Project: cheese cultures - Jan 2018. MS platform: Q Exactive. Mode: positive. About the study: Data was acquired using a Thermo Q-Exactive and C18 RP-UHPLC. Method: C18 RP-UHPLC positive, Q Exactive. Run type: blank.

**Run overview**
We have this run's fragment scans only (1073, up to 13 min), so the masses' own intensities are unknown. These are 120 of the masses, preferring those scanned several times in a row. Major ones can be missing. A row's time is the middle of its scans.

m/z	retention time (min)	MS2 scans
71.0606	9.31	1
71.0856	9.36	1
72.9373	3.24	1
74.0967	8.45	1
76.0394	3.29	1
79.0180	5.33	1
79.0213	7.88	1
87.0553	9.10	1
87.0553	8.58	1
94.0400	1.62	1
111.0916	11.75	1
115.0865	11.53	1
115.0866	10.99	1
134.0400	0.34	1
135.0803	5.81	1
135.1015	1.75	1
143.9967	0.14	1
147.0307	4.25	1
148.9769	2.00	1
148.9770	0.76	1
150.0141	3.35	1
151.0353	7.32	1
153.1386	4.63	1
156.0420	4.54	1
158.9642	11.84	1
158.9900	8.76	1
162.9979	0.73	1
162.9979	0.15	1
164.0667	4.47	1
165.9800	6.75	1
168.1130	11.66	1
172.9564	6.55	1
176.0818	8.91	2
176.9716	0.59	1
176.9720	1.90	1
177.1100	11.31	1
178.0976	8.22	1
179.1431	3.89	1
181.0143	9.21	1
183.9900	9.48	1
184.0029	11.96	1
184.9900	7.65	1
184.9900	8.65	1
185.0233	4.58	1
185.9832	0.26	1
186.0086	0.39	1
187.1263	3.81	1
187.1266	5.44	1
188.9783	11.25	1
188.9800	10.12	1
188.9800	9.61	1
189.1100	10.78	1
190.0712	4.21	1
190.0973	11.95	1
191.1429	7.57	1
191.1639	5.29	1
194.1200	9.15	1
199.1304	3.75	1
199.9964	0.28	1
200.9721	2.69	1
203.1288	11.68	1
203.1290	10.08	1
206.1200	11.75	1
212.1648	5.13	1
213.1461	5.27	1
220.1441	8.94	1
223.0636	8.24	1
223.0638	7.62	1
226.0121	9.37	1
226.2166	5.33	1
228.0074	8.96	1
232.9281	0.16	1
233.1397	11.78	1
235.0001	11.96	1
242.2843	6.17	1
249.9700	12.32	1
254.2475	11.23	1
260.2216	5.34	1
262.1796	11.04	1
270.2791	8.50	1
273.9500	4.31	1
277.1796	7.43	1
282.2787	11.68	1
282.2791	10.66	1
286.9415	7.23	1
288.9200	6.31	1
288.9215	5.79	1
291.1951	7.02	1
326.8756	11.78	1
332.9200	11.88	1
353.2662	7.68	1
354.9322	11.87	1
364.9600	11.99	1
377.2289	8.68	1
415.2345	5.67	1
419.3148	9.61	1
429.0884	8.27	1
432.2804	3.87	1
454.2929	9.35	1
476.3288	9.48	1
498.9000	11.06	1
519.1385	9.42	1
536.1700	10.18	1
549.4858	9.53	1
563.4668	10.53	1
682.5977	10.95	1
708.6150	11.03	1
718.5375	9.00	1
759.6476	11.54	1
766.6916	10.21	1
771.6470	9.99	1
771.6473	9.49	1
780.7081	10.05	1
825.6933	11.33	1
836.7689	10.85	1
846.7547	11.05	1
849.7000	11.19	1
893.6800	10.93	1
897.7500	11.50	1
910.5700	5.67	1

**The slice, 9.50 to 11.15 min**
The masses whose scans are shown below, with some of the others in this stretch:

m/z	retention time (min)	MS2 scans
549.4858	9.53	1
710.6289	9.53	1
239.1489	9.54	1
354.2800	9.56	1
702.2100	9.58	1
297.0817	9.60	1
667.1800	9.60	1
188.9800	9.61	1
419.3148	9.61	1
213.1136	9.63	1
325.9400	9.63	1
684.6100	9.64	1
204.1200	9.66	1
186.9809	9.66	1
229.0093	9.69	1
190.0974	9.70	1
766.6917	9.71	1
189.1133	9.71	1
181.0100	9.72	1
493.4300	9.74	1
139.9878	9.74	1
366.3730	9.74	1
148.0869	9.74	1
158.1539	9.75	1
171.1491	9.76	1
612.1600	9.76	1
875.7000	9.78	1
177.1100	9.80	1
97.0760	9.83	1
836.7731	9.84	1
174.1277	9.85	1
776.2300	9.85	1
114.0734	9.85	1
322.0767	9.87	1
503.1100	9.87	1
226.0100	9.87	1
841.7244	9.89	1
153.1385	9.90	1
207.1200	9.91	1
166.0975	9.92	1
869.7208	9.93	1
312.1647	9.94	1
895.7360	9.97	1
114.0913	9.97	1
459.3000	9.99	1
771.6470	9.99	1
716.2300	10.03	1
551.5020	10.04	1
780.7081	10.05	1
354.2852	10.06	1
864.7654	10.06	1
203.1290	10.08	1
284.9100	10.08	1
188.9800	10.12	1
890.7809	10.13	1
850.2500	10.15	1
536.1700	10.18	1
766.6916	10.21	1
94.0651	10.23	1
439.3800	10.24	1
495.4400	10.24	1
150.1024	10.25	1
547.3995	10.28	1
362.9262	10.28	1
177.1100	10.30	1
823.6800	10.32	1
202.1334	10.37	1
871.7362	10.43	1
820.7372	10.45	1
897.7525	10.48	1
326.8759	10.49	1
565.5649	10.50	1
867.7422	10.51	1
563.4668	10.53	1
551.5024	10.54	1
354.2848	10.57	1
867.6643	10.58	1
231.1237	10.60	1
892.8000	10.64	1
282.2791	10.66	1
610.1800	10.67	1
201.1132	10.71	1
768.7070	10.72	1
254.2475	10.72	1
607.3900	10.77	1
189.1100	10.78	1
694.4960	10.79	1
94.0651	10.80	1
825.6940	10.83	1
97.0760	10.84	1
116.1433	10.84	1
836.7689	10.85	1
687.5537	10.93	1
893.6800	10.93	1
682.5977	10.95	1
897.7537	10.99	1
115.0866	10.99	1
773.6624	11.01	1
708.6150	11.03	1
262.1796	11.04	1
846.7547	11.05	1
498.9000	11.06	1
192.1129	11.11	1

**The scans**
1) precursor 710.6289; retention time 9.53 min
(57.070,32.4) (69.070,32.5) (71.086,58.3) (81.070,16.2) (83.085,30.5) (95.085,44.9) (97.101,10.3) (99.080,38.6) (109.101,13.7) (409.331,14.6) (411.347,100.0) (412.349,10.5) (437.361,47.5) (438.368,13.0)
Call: Ion C43H84NO6+, likely [M+NH4]+ of C43H80O6; structure open. Class: Glycerolipids.
Peaks:
57.070 = C4H9+
69.070 = C5H9+
71.086 = C5H11+
81.070 = C6H9+
83.085 = C6H11+
95.085 = C7H11+
97.101 = C7H13+
99.080 = C6H11O+
109.101 = C8H13+
409.331 = C25H45O4+
411.347 = C25H47O4+
437.361 = C27H49O4+

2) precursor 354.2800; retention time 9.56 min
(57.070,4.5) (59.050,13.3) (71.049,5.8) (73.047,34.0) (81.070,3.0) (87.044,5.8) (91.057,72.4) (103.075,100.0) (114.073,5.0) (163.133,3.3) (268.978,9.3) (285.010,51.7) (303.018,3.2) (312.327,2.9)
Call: By mass alone: 87.044 C4H7O2+, 59.050 C3H7O+. Formula: undetermined. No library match.

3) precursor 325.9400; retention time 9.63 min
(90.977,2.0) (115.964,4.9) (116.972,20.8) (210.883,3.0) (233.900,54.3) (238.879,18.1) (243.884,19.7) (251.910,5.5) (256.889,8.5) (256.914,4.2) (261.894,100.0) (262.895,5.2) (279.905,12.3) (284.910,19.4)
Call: Likely inorganic or metal-containing ion.

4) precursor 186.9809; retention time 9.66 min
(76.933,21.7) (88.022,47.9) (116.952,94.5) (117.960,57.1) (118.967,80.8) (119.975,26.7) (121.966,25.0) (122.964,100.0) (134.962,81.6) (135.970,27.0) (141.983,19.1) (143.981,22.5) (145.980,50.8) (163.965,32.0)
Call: Likely inorganic or metal-containing ion.

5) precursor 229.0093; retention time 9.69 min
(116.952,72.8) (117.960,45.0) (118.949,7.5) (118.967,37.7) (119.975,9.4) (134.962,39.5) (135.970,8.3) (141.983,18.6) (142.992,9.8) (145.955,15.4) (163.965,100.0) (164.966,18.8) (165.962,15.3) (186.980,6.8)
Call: Likely inorganic or metal-containing ion.

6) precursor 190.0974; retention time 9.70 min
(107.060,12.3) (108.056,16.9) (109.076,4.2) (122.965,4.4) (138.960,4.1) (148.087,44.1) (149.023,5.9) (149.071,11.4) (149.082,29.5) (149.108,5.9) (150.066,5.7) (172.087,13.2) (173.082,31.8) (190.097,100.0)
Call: Ion C10H12N3O+, likely [M+H]+ of C10H11N3O; structure open.
Ranked candidates for C10H11N3O [M+H]+:
Cc1cc(C)n2c(=O)cc(C)nc2n1 (in silico): 0.10
none of these: 0.90
Peaks:
107.060 = C6H7N2+
108.056 = C5H6N3+
109.076 = C6H9N2+
148.087 = C8H10N3+
149.071 = C8H9N2O+
150.066 = C7H8N3O+
172.087 = C10H10N3+
190.097 = C10H12N3O+ precursor

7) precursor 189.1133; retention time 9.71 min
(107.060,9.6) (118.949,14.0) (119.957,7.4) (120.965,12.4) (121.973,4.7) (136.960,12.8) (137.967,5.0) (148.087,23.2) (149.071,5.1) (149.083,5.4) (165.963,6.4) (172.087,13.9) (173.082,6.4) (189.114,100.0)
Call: Composition C10H13N4+; not identified further.

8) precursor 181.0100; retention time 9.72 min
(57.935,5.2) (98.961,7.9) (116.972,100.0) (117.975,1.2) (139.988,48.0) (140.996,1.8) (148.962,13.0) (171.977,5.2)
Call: Likely inorganic or metal-containing ion.

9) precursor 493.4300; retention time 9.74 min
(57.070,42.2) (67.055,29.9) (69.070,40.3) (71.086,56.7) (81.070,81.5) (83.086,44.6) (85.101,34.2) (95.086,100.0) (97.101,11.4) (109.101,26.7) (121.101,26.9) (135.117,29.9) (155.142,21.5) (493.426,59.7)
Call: By mass alone: 135.117 C10H15+, 121.101 C9H13+, 109.101 C8H13+, 97.101 C7H13+, 95.086 C7H11+, 85.101 C6H13+, 83.086 C6H11+, 81.070 C6H9+, 71.086 C5H11+, 69.070 C5H9+, 67.055 C5H7+, 57.070 C4H9+. Formula: undetermined. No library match.

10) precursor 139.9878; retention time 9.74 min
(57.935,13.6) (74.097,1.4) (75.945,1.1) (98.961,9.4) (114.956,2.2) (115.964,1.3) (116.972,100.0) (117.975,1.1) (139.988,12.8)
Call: Likely inorganic or metal-containing ion.

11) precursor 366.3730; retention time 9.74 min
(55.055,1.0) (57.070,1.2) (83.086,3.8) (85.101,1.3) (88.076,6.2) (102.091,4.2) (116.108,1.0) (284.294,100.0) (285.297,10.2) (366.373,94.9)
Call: Likely N-cyclohexyloctadecanamide, CCCCCCCCCCCCCCCCCC(=O)NC1CCCCC1 or a close isomer (C24H47NO, [M+H]+). Class: Fatty Acyls.
Peaks:
88.076 = C4H10NO+
102.091 = C5H12NO+
284.294 = C18H38NO+
366.373 = C24H48NO+ precursor

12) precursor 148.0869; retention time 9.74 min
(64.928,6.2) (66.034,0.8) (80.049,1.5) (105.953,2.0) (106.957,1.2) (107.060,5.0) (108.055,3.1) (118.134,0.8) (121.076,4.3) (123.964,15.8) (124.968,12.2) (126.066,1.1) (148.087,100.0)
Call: Tentative composition C8H10N3+. May be an in-source fragment.

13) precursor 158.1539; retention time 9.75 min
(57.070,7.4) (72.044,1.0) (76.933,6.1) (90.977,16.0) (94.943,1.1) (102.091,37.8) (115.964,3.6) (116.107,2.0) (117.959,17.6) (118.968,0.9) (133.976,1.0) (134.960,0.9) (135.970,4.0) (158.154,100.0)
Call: Ion C9H20NO+, likely [M+H]+ of C9H19NO; structure open.
Peaks:
57.070 = C4H9+
102.091 = C5H12NO+
116.107 = C6H14NO+
158.154 = C9H20NO+ precursor

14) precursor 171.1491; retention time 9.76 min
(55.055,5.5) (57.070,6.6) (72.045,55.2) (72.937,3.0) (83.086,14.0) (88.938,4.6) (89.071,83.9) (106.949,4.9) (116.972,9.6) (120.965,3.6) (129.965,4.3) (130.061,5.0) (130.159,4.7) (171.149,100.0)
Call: Tentatively 3-Cyclohexyl-1,1-dimethylurea, CN(C)C(=O)NC1CCCCC1 (C9H18N2O, [M+H]+).
Ranked candidates for C9H18N2O [M+H]+:
3-Cyclohexyl-1,1-dimethylurea, CN(C)C(=O)NC1CCCCC1: 0.54
none of these: 0.46
Peaks:
55.055 = C4H7+
57.070 = C4H9+
72.045 = C3H6NO+
83.086 = C6H11+
89.071 = C3H9N2O+
171.149 = C9H19N2O+ precursor

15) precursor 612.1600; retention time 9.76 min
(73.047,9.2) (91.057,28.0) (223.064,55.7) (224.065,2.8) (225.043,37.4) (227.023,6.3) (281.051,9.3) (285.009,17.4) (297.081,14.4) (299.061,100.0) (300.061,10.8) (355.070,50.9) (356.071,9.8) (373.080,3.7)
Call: Likely siloxane background ion.

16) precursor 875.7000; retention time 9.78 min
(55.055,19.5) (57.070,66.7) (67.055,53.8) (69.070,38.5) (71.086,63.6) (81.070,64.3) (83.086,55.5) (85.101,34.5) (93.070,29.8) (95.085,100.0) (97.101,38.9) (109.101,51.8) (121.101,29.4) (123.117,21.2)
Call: By mass alone: 123.117 C9H15+, 121.101 C9H13+, 109.101 C8H13+, 97.101 C7H13+, 95.085 C7H11+, 93.070 C7H9+, 85.101 C6H13+, 83.086 C6H11+, 81.070 C6H9+, 71.086 C5H11+, 69.070 C5H9+, 67.055 C5H7+, 57.070 C4H9+, 55.055 C4H7+. Formula: undetermined. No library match.

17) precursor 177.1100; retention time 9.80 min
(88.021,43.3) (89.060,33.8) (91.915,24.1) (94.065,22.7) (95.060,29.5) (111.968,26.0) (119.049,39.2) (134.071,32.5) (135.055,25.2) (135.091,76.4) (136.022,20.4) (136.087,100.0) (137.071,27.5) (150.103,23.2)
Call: By mass alone: 95.060 C5H7N2+, 94.065 C6H8N+. Formula: undetermined. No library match.

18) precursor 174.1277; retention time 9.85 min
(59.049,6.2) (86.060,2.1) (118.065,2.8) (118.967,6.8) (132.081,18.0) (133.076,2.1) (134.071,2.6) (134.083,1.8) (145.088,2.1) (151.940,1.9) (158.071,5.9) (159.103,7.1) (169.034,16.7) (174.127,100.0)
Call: Composition C12H16N+; not identified further. A better scan would help confirm this.

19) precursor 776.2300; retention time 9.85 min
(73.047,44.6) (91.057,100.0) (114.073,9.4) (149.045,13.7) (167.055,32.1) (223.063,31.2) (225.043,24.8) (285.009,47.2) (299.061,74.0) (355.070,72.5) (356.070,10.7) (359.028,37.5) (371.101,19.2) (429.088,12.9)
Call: Likely siloxane background ion.

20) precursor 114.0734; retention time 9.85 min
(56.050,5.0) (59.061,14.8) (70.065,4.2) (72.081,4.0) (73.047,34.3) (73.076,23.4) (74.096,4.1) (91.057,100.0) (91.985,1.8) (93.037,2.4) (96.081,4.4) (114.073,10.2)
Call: Formula: undetermined. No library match.

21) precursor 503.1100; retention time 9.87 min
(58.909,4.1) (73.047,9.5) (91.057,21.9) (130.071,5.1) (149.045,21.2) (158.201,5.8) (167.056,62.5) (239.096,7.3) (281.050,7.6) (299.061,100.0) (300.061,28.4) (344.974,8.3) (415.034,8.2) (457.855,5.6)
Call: Likely siloxane background ion.

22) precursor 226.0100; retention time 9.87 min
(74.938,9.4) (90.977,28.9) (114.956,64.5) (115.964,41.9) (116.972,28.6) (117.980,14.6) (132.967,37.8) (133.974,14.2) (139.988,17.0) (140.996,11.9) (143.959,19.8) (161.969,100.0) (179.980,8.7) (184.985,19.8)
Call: Likely inorganic or metal-containing ion.

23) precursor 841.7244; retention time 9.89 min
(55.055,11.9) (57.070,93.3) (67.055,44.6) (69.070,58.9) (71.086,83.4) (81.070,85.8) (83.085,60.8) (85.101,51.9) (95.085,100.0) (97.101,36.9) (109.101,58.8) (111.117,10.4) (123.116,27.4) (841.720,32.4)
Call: Tentative composition C52H98NaO6+.
Peaks:
55.055 = C4H7+
57.070 = C4H9+
67.055 = C5H7+
69.070 = C5H9+
71.086 = C5H11+
81.070 = C6H9+
83.085 = C6H11+
85.101 = C6H13+
95.085 = C7H11+
97.101 = C7H13+
109.101 = C8H13+
111.117 = C8H15+
123.116 = C9H15+
841.720 = C52H98NaO6+ precursor

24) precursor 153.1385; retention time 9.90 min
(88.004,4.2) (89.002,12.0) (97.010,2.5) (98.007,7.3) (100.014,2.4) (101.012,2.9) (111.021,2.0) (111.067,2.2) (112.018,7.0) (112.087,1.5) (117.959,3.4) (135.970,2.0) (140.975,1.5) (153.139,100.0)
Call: Composition C9H17N2+; not identified further. Another ion of the same compound would help confirm this.

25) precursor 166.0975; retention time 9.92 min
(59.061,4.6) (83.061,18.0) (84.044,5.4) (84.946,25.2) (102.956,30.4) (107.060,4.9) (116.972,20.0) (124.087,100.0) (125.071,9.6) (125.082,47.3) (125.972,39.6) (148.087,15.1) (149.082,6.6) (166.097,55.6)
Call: Ion C8H12N3O+, likely [M+H]+ of C8H11N3O; structure open.

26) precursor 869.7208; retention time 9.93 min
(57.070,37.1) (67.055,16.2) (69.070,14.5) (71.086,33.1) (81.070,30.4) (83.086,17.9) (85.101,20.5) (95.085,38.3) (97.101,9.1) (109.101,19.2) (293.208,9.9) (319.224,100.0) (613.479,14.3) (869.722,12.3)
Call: Tentative composition C53H98NaO7+.
Peaks:
57.070 = C4H9+
67.055 = C5H7+
69.070 = C5H9+
71.086 = C5H11+
81.070 = C6H9+
83.086 = C6H11+
85.101 = C6H13+
95.085 = C7H11+
97.101 = C7H13+
109.101 = C8H13+
293.208 = C16H30NaO3+
319.224 = C18H32NaO3+
613.479 = C37H66NaO5+
869.722 = C53H98NaO7+ precursor

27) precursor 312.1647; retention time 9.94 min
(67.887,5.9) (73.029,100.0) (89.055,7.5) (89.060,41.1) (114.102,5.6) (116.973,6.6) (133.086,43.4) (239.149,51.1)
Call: Ion C12H26NO8+, likely [M+NH4]+ of C12H22O8; structure open. A better scan would help confirm this.
Ranked candidates for C12H22O8 [M+NH4]+:
O=COCCOCCOCCOCCOCCOC=O (in silico): 0.12
O=C(O)CCOCCOCCOCCOCCC(=O)O: 0.04
none of these: 0.84
Peaks:
73.029 = C3H5O2+
89.060 = C4H9O2+
133.086 = C6H13O3+
239.149 = C10H23O6+

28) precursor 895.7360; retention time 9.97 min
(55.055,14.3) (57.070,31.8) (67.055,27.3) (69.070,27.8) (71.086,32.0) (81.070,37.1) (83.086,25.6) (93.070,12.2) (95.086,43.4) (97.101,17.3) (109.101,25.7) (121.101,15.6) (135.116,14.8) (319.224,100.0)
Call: Tentative composition C55H100NaO7+.
Peaks:
55.055 = C4H7+
57.070 = C4H9+
67.055 = C5H7+
69.070 = C5H9+
71.086 = C5H11+
81.070 = C6H9+
83.086 = C6H11+
93.070 = C7H9+
95.086 = C7H11+
97.101 = C7H13+
109.101 = C8H13+
121.101 = C9H13+
135.116 = C10H15+
319.224 = C18H32NaO3+

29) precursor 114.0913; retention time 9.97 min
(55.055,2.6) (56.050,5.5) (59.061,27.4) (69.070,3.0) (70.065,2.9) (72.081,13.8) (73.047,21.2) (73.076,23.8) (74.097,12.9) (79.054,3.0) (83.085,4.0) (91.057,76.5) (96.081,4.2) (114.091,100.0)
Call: Ion C6H12NO+, likely [M+H]+ of C6H11NO; structure open.

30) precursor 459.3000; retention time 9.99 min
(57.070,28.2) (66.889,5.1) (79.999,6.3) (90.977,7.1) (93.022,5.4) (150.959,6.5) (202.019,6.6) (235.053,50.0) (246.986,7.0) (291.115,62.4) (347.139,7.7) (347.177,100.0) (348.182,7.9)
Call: Ion C28H44O3P+, likely [M+H]+ of C28H43O3P; structure open. Class: Benzene and substituted derivatives.
Ranked candidates for C28H43O3P [M+H]+:
bis(2,4-ditert-butylphenyl) hydrogen phosphite, CC(C)(C)c1ccc(OP(O)Oc2ccc(C(C)(C)C)cc2C(C)(C)C)c(C(C)(C)C)c1: 0.49
bis(3,5-ditert-butylphenyl) hydrogen phosphite, CC(C)(C)c1cc(OP(O)Oc2cc(C(C)(C)C)cc(C(C)(C)C)c2)cc(C(C)(C)C)c1: 0.03
bis(3,4-ditert-butylphenyl) hydrogen phosphite, CC(C)(C)c1ccc(OP(O)Oc2ccc(C(C)(C)C)c(C(C)(C)C)c2)cc1C(C)(C)C: 0.03
none of these: 0.45
Peaks:
57.070 = C4H9+
235.053 = C12H12O3P+
291.115 = C16H20O3P+
347.177 = C20H28O3P+

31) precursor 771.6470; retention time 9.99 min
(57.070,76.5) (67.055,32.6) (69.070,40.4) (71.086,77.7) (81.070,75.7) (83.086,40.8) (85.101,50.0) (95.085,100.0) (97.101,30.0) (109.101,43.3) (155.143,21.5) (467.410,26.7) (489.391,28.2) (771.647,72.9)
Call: Ion C47H88NaO6+, likely [M+Na]+ of C47H88O6; structure open. Class: Glycerolipids.
Peaks:
57.070 = C4H9+
67.055 = C5H7+
69.070 = C5H9+
71.086 = C5H11+
81.070 = C6H9+
83.086 = C6H11+
85.101 = C6H13+
95.085 = C7H11+
97.101 = C7H13+
109.101 = C8H13+
155.143 = C10H19O+
771.647 = C47H88NaO6+ precursor

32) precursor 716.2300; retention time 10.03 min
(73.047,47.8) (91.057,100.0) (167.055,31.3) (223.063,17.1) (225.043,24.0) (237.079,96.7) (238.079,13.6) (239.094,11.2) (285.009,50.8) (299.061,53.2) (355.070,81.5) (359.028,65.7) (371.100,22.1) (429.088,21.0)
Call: Likely siloxane background ion.

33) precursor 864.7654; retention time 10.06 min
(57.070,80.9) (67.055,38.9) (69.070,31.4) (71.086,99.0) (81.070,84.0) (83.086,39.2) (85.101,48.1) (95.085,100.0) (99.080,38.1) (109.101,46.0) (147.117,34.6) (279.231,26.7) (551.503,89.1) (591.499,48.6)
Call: Tentative composition C53H102NO7+. Another ion of the same compound would help confirm this.
Peaks:
57.070 = C4H9+
67.055 = C5H7+
69.070 = C5H9+
71.086 = C5H11+
81.070 = C6H9+
83.086 = C6H11+
85.101 = C6H13+
95.085 = C7H11+
99.080 = C6H11O+
109.101 = C8H13+
147.117 = C11H15+
279.231 = C18H31O2+
551.503 = C35H67O4+
591.499 = C37H67O5+

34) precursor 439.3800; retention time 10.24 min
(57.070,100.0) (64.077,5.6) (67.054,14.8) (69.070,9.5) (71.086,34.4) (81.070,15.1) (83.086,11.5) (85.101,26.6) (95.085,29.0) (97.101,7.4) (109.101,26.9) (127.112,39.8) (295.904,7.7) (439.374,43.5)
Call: Tentative composition C27H51O4+.
Peaks:
57.070 = C4H9+
67.054 = C5H7+
69.070 = C5H9+
71.086 = C5H11+
81.070 = C6H9+
83.086 = C6H11+
85.101 = C6H13+
95.085 = C7H11+
97.101 = C7H13+
109.101 = C8H13+
127.112 = C8H15O+
439.374 = C27H51O4+ precursor

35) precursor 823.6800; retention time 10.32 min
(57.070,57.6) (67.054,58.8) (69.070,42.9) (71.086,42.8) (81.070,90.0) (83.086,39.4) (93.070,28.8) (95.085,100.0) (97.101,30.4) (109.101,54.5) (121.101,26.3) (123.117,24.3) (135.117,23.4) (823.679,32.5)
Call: Tentative composition C51H92NaO6+.
Peaks:
57.070 = C4H9+
67.054 = C5H7+
69.070 = C5H9+
71.086 = C5H11+
81.070 = C6H9+
83.086 = C6H11+
93.070 = C7H9+
95.085 = C7H11+
97.101 = C7H13+
109.101 = C8H13+
121.101 = C9H13+
123.117 = C9H15+
135.117 = C10H15+
823.679 = C51H92NaO6+ precursor

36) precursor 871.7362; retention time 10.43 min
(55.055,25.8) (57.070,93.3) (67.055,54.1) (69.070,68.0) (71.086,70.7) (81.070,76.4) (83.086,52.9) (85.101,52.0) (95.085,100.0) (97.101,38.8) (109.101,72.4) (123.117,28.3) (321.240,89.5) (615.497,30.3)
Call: Tentative composition C53H100NaO7+.
Peaks:
55.055 = C4H7+
57.070 = C4H9+
67.055 = C5H7+
69.070 = C5H9+
71.086 = C5H11+
81.070 = C6H9+
83.086 = C6H11+
85.101 = C6H13+
95.085 = C7H11+
97.101 = C7H13+
109.101 = C8H13+
123.117 = C9H15+
321.240 = C18H34NaO3+
615.497 = C37H68NaO5+

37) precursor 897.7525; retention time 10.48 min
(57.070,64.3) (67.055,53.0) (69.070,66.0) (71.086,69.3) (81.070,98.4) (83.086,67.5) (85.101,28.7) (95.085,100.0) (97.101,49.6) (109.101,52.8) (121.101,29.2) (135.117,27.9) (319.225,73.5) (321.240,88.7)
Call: Tentative composition C55H102NaO7+.
Peaks:
57.070 = C4H9+
67.055 = C5H7+
69.070 = C5H9+
71.086 = C5H11+
81.070 = C6H9+
83.086 = C6H11+
85.101 = C6H13+
95.085 = C7H11+
97.101 = C7H13+
109.101 = C8H13+
121.101 = C9H13+
135.117 = C10H15+
321.240 = C18H34NaO3+

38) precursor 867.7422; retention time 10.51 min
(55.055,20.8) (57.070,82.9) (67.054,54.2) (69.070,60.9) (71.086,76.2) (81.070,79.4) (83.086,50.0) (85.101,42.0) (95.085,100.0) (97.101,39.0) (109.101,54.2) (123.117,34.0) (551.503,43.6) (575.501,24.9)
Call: Ion C54H100NaO6+, likely [M+Na]+ of C54H100O6; structure open. Class: Glycerolipids.
Peaks:
55.055 = C4H7+
57.070 = C4H9+
67.054 = C5H7+
69.070 = C5H9+
71.086 = C5H11+
81.070 = C6H9+
83.086 = C6H11+
85.101 = C6H13+
95.085 = C7H11+
97.101 = C7H13+
109.101 = C8H13+
123.117 = C9H15+

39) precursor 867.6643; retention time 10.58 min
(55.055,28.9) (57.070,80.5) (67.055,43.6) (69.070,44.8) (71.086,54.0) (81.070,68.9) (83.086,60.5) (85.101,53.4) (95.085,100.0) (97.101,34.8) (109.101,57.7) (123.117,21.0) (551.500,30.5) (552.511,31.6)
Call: By mass alone: 123.117 C9H15+, 109.101 C8H13+, 97.101 C7H13+, 95.085 C7H11+, 85.101 C6H13+, 83.086 C6H11+, 81.070 C6H9+, 71.086 C5H11+, 69.070 C5H9+, 67.055 C5H7+, 57.070 C4H9+, 55.055 C4H7+. Formula: undetermined. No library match.

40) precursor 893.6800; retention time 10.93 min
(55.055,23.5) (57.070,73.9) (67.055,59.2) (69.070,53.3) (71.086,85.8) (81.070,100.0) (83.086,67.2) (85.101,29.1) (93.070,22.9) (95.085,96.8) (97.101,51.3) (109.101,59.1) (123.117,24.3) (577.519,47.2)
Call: By mass alone: 123.117 C9H15+, 109.101 C8H13+, 97.101 C7H13+, 95.085 C7H11+, 93.070 C7H9+, 85.101 C6H13+, 83.086 C6H11+, 81.070 C6H9+, 71.086 C5H11+, 69.070 C5H9+, 67.055 C5H7+, 57.070 C4H9+, 55.055 C4H7+. Formula: undetermined. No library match.

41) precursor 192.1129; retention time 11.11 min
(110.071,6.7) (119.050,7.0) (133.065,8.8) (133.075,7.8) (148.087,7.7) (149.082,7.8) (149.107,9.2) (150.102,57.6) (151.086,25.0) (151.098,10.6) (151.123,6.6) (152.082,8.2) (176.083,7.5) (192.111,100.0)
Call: Mass differences fit C2H2O to 150.102, HNCO to 149.107. Formula candidates: C10H14N3O+, score 0.64. The first would be C10H13N3O as [M+H]+. Under C10H14N3O+: fragment formulas: 176.083 C9H10N3O+, 152.082 C7H10N3O+, 151.086 C8H11N2O+, 150.102 C8H12N3+, 149.107 C9H13N2+, 148.087 C8H10N3+, 133.075 C8H9N2+, 133.065 C9H9O+, 119.050 C8H7O+, 110.071 C5H8N3+. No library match.

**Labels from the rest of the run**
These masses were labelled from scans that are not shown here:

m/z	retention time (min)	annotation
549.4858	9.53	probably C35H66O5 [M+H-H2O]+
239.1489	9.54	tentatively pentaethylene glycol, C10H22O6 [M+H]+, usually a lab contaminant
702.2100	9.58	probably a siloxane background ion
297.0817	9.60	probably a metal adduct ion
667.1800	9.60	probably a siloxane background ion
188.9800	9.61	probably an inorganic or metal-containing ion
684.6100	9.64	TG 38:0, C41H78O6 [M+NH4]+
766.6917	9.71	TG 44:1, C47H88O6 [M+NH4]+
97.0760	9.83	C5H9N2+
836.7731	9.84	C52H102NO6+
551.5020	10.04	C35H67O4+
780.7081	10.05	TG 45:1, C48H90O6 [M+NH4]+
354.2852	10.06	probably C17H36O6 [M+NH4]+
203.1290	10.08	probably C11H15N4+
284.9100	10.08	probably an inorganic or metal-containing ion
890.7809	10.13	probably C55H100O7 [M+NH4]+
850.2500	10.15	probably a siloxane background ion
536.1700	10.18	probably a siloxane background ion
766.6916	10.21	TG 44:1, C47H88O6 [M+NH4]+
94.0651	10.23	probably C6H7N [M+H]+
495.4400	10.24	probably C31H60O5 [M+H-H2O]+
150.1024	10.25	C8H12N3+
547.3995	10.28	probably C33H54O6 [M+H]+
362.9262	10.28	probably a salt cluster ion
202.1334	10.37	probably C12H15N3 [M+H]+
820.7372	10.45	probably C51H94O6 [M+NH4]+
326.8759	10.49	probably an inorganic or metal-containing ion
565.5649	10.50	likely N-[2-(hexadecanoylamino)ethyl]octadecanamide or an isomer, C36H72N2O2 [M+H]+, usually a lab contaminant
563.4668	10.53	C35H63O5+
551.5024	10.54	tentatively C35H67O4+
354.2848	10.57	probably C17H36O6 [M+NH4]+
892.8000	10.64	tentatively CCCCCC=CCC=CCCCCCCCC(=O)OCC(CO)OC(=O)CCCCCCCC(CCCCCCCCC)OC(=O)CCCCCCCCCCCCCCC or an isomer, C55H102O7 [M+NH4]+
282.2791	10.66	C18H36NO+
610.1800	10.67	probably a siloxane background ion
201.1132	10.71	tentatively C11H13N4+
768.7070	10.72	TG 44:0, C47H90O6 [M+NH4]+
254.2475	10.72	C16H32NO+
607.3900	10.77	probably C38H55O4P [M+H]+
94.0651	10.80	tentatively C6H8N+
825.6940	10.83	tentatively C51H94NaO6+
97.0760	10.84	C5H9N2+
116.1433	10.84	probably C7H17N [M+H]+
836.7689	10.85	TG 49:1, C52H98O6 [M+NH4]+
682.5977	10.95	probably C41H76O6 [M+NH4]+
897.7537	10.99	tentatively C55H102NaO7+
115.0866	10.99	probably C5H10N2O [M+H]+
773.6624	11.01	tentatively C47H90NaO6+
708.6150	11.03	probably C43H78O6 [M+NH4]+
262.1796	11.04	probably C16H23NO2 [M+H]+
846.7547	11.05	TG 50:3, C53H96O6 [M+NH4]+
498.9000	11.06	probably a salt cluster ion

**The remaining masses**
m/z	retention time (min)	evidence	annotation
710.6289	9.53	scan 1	probably C43H80O6 [M+NH4]+
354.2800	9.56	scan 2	unknown
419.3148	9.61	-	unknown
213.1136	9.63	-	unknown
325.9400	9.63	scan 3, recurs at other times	probably an inorganic or metal-containing ion (perhaps background, or a peak's tail)
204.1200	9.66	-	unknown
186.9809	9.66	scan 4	probably an inorganic or metal-containing ion
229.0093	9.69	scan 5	probably an inorganic or metal-containing ion
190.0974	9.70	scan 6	probably C10H11N3O [M+H]+
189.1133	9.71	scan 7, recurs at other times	probably C10H13N4+ (perhaps background, or a peak's tail)
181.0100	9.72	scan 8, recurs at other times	probably an inorganic or metal-containing ion (perhaps background, or a peak's tail)
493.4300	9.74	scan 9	unknown
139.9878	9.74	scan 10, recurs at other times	probably an inorganic or metal-containing ion (perhaps background, or a peak's tail)
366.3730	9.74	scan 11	likely N-cyclohexyloctadecanamide or an isomer, C24H47NO [M+H]+, usually a lab contaminant
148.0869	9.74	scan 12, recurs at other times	tentatively C8H10N3+ (perhaps background, or a peak's tail)
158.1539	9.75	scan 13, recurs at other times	probably C9H19NO [M+H]+ (perhaps background, or a peak's tail)
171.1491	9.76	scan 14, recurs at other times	tentatively 3-Cyclohexyl-1,1-dimethylurea, C9H18N2O [M+H]+ (perhaps background, or a peak's tail)
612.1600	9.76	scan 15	probably a siloxane background ion
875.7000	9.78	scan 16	unknown
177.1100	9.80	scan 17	unknown
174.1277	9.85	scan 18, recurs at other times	probably C12H16N+ (perhaps background, or a peak's tail)
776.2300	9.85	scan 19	probably a siloxane background ion
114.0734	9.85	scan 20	unknown
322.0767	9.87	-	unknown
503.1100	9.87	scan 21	probably a siloxane background ion
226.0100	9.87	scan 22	probably an inorganic or metal-containing ion
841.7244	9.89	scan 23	tentatively C52H98NaO6+
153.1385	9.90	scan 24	probably C9H17N2+
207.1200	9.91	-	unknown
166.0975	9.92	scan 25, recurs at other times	probably C8H11N3O [M+H]+ (perhaps background, or a peak's tail)
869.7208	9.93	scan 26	tentatively C53H98NaO7+
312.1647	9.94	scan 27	probably C12H22O8 [M+NH4]+
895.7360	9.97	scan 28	tentatively C55H100NaO7+
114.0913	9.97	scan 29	probably C6H11NO [M+H]+
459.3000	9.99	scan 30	probably C28H43O3P [M+H]+
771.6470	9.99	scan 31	probably C47H88O6 [M+Na]+
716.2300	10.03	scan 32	probably a siloxane background ion
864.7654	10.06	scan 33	tentatively C53H102NO7+
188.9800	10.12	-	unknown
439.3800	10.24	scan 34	tentatively C27H51O4+
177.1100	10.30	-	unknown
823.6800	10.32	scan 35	tentatively C51H92NaO6+
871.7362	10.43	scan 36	tentatively C53H100NaO7+
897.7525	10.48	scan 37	tentatively C55H102NaO7+
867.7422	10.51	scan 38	probably C54H100O6 [M+Na]+
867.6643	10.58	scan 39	unknown
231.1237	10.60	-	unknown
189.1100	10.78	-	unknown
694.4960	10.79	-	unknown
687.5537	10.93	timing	probably [M+Na]+ of the molecule that gives 682.5977 (C41H76O6)
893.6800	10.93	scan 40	unknown
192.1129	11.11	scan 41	unknown

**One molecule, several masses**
- At 10.95 min, 2 masses probably come from one molecule, C41H76O6: 682.5977 [M+NH4]+ and 687.5537 [M+Na]+.